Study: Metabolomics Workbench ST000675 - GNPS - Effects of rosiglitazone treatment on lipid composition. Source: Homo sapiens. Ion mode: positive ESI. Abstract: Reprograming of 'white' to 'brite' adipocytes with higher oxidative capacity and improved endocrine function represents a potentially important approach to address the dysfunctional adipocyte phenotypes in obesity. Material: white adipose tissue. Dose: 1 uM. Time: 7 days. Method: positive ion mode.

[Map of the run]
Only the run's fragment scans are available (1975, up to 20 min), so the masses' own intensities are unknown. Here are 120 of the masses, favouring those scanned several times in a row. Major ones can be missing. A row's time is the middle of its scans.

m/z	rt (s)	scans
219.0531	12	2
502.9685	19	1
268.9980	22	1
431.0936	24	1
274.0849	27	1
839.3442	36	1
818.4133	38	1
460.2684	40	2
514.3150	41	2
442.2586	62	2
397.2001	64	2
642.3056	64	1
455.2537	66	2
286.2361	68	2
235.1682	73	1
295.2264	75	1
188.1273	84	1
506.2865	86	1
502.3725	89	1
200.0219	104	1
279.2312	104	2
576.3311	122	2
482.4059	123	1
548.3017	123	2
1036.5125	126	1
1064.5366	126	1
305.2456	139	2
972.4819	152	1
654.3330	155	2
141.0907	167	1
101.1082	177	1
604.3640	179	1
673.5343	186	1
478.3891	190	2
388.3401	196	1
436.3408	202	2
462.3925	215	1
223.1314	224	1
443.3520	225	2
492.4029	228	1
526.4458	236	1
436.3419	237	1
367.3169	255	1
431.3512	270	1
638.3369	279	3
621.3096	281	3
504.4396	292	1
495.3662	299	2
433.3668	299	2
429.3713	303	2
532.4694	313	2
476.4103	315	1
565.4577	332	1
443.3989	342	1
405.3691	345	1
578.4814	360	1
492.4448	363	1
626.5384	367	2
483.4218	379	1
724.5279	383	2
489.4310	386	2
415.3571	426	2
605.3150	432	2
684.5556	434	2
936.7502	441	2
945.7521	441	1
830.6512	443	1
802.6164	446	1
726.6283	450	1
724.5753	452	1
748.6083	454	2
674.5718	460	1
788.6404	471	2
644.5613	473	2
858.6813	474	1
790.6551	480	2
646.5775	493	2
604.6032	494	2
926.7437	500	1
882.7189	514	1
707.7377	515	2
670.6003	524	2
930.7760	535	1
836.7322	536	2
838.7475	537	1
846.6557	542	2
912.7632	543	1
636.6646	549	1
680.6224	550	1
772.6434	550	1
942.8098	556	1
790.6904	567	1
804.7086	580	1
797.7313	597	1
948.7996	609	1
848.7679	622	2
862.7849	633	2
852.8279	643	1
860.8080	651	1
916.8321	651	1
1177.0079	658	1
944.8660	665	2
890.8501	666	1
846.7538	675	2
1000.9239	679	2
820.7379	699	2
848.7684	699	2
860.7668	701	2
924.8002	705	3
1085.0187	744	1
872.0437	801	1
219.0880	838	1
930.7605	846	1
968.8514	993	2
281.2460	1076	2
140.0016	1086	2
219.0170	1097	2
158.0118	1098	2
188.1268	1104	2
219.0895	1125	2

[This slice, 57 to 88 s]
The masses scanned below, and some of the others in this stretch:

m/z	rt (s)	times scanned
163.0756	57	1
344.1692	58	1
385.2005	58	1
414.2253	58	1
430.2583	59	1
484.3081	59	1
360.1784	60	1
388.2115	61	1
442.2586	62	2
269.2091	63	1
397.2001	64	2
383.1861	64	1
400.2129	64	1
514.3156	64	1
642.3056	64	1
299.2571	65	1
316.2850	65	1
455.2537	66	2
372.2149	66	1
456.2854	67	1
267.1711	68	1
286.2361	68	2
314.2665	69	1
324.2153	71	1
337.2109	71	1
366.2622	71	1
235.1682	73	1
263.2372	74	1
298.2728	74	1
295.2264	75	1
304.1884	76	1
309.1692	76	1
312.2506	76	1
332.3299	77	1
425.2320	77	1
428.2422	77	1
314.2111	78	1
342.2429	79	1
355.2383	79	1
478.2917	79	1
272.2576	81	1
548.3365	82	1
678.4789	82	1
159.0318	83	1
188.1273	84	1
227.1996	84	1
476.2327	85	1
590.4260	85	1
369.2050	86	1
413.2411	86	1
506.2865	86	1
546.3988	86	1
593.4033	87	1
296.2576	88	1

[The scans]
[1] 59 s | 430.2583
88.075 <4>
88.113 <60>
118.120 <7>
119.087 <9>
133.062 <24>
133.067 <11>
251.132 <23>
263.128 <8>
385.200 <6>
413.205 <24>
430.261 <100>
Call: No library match. No formula scored well. Neutral losses: C2H7N to 385.200. Small ions: 88.113 C5H14N+, 88.075 C4H10NO+.

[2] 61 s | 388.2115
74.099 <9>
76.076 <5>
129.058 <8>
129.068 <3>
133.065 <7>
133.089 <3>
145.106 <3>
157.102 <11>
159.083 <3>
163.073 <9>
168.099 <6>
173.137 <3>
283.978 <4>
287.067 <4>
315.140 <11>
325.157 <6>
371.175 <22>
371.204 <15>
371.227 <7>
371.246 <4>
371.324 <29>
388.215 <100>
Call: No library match. No formula scored well. Small ions: 157.102 C12H13+, 76.076 C3H10NO+.

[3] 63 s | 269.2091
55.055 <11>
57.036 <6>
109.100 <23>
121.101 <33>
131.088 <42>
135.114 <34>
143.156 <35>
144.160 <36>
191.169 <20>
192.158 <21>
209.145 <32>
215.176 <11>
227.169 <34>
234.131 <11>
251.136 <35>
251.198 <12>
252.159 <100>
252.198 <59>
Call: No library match. No formula scored well. Neutral losses: H2O to 251.198. Small ions: 55.055 C4H7+.

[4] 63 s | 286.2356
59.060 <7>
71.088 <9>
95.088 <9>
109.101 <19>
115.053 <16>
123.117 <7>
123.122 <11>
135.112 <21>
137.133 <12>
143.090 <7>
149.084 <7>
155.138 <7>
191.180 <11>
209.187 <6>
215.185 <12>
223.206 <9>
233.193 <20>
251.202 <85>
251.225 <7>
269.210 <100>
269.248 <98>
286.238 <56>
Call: Best ion formula, uncertain: C16H32NO3+. This scan alone may not settle the call.
Fragment ions:
109.101 C8H13+
123.117 C9H15+
137.133 C10H17+
191.180 C14H23+
223.206 C15H27O+
251.202 C16H27O2+
269.210 C16H29O3+
286.238 C16H32NO3+ precursor

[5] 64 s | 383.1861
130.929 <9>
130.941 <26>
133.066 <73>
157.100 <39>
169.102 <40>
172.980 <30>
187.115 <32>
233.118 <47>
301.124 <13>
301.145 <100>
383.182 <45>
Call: Best ion formula, uncertain: C23H27O5+. This ion alone may not settle the call.
Fragment ions:
133.066 C9H9O+
169.102 C13H13+
233.118 C14H17O3+
301.124 C21H17O2+
301.145 C18H21O4+
383.182 C23H27O5+ precursor

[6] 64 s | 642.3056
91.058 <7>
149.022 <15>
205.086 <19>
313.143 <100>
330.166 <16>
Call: Likely Benzyl butyl phthalate, CCCCOC(=O)c1ccccc1C(=O)OCc1ccccc1 or a close isomer (C19H20O4, [2M+NH4]+). This ion alone may not settle the call.
Fragment ions:
205.086 C12H13O3+
313.143 C19H21O4+

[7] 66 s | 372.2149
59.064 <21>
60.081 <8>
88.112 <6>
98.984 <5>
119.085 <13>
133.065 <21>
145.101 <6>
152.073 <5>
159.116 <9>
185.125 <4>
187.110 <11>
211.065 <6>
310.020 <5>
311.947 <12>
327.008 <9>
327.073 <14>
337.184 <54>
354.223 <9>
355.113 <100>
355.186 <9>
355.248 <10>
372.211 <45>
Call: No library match. No formula scored well. Small ions: 88.112 C5H14N+, 60.081 C3H10N+.

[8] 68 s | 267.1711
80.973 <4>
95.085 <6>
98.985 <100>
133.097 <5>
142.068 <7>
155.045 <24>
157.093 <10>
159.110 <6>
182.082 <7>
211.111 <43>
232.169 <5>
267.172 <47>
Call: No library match. Formula candidates: C12H28O4P+, score 0.31.

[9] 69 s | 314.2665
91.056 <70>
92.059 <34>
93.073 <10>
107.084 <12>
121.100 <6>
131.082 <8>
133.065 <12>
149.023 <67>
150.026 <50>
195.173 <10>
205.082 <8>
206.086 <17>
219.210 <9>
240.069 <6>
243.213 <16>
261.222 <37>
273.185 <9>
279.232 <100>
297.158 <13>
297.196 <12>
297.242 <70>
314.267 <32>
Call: Best ion formula, uncertain: C18H36NO3+. This scan alone may not settle the call.

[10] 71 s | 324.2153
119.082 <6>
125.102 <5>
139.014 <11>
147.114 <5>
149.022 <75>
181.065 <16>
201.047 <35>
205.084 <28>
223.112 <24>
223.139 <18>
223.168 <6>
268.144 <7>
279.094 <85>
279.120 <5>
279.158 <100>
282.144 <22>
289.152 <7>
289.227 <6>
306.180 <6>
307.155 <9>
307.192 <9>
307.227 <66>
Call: Best ion formula, uncertain: C18H30NO4+. The call may need more than this one scan.

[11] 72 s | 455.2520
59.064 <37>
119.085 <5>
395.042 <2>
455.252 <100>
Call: The ion is C26H35N2O5+. This ion alone may not settle the call.

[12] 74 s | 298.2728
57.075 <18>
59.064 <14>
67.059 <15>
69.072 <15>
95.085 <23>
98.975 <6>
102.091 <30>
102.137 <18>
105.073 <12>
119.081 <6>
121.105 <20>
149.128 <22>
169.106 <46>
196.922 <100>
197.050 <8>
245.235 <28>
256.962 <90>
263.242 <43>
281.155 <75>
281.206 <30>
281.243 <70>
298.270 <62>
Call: Best ion formula, uncertain: C18H36NO2+.

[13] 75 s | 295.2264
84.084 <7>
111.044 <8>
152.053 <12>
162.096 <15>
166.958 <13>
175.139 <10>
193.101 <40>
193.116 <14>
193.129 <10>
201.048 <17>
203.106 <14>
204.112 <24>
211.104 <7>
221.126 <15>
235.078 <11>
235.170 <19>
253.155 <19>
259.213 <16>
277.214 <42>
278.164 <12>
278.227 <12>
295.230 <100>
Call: Best ion formula, uncertain: C18H31O3+.

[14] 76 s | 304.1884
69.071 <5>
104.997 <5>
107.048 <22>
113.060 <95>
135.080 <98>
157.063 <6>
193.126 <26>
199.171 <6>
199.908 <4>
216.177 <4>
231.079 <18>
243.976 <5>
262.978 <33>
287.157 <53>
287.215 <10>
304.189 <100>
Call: Best ion formula, uncertain: C18H26NO3+.
Fragment ions:
69.071 C5H9+
107.048 C7H7O+
113.060 C6H9O2+
135.080 C9H11O+
199.171 C12H23O2+
216.177 C15H22N+
304.189 C18H26NO3+ precursor
Chance of each structure for C18H22O3 [M+NH4]+:
4-[2-[4-(2-hydroxypropoxy)phenyl]propan-2-yl]phenol, CC(O)COc1ccc(C(C)(C)c2ccc(O)cc2)cc1 (0.18)
none of these (0.82)

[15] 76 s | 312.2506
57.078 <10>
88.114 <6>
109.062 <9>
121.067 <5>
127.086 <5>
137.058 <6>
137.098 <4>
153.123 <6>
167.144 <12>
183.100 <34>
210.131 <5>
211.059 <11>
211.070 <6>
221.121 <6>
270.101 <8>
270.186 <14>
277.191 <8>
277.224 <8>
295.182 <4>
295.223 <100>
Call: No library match. No formula scored well. Neutral losses: NH3 to 295.223. Small ions: 88.114 C5H14N+.

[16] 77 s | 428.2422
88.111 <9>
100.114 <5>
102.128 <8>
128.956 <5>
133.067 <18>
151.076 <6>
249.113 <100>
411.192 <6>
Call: Best ion formula, uncertain: C25H34NO5+.
Fragment ions:
151.076 C9H11O2+
249.113 C14H17O4+

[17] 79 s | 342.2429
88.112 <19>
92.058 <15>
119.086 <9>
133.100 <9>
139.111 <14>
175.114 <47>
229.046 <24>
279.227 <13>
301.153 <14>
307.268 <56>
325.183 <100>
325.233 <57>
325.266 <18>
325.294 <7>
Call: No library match. No formula scored well. Small ions: 119.086 C9H11+, 88.112 C5H14N+.

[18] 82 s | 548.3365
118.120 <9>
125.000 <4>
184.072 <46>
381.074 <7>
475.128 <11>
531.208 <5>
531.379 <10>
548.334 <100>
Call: Best ion formula, uncertain: C27H51NO8P+.
Fragment ions:
125.000 C2H6O4P+
184.072 C5H15NO4P+
548.334 C27H51NO8P+ precursor

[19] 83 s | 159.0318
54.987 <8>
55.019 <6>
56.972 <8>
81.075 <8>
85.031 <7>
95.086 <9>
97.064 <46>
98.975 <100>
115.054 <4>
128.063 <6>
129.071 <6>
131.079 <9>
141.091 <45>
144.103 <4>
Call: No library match. No formula scored well. Small ions: 55.019 C3H3O+.

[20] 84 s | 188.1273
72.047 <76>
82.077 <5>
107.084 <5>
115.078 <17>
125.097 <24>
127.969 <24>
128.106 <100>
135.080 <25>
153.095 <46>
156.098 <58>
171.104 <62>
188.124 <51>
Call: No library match. No formula scored well. Neutral losses: C2H4O2 to 128.106. Small ions: 125.097 C8H13O+.

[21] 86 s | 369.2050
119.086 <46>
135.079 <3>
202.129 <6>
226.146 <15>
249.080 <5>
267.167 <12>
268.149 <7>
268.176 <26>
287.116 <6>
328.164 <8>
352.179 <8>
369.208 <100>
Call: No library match. No formula scored well. Neutral losses: NH3 to 352.179. Small ions: 119.086 C9H11+.

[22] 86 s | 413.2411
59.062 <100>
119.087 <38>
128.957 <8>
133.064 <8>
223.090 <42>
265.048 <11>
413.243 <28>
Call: Best ion formula, uncertain: C24H33N2O4+. This ion alone may not settle the call.
Fragment ions:
59.062 C2H7N2+
133.064 C9H9O+
413.243 C24H33N2O4+ precursor

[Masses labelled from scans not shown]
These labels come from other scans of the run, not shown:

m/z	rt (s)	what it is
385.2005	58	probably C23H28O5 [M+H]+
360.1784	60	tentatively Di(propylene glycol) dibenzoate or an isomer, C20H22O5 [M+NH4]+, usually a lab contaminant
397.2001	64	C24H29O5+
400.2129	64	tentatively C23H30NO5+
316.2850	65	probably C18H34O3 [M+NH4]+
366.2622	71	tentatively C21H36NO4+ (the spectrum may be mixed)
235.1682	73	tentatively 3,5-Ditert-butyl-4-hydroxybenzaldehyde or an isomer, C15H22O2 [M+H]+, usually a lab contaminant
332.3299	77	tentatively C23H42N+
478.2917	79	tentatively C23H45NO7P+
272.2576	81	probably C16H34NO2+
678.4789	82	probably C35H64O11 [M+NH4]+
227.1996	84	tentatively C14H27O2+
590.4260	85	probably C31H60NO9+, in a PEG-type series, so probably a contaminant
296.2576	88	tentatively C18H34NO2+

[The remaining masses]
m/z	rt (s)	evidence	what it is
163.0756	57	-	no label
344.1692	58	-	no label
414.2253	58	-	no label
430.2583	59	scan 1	no label
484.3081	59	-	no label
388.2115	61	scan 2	no label
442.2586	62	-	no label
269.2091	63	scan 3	no label
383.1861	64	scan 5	tentatively C23H27O5+
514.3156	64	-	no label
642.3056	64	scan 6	likely Benzyl butyl phthalate or an isomer, C19H20O4 [2M+NH4]+, usually a lab contaminant
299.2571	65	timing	probably [M+H]+ of the molecule that gives 316.2850 (C18H34O3)
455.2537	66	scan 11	probably C26H35N2O5+
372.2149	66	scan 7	no label
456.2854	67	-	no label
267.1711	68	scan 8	no label
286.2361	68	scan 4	tentatively C16H32NO3+
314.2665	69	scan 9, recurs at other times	tentatively C18H36NO3+ (perhaps background, or a peak's tail)
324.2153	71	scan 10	tentatively C18H30NO4+
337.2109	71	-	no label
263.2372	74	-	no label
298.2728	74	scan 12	tentatively C18H36NO2+
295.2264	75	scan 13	tentatively C18H31O3+
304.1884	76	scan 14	tentatively C18H26NO3+
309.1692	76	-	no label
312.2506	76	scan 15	no label
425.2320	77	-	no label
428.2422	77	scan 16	tentatively C25H34NO5+
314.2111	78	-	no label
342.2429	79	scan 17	no label
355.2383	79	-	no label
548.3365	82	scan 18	tentatively C27H51NO8P+
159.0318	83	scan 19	no label
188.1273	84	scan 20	no label
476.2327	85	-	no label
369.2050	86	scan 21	no label
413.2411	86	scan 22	tentatively C24H33N2O4+
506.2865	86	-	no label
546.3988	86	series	probably an ethoxylated polymer, one of a series 44.026 Da apart in neutral mass
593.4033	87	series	probably an ethoxylated polymer, one of a series 44.026 Da apart in neutral mass

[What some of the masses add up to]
- At 65 s, 2 masses probably come from one molecule, C18H34O3: 316.2850 [M+NH4]+ and 299.2571 [M+H]+.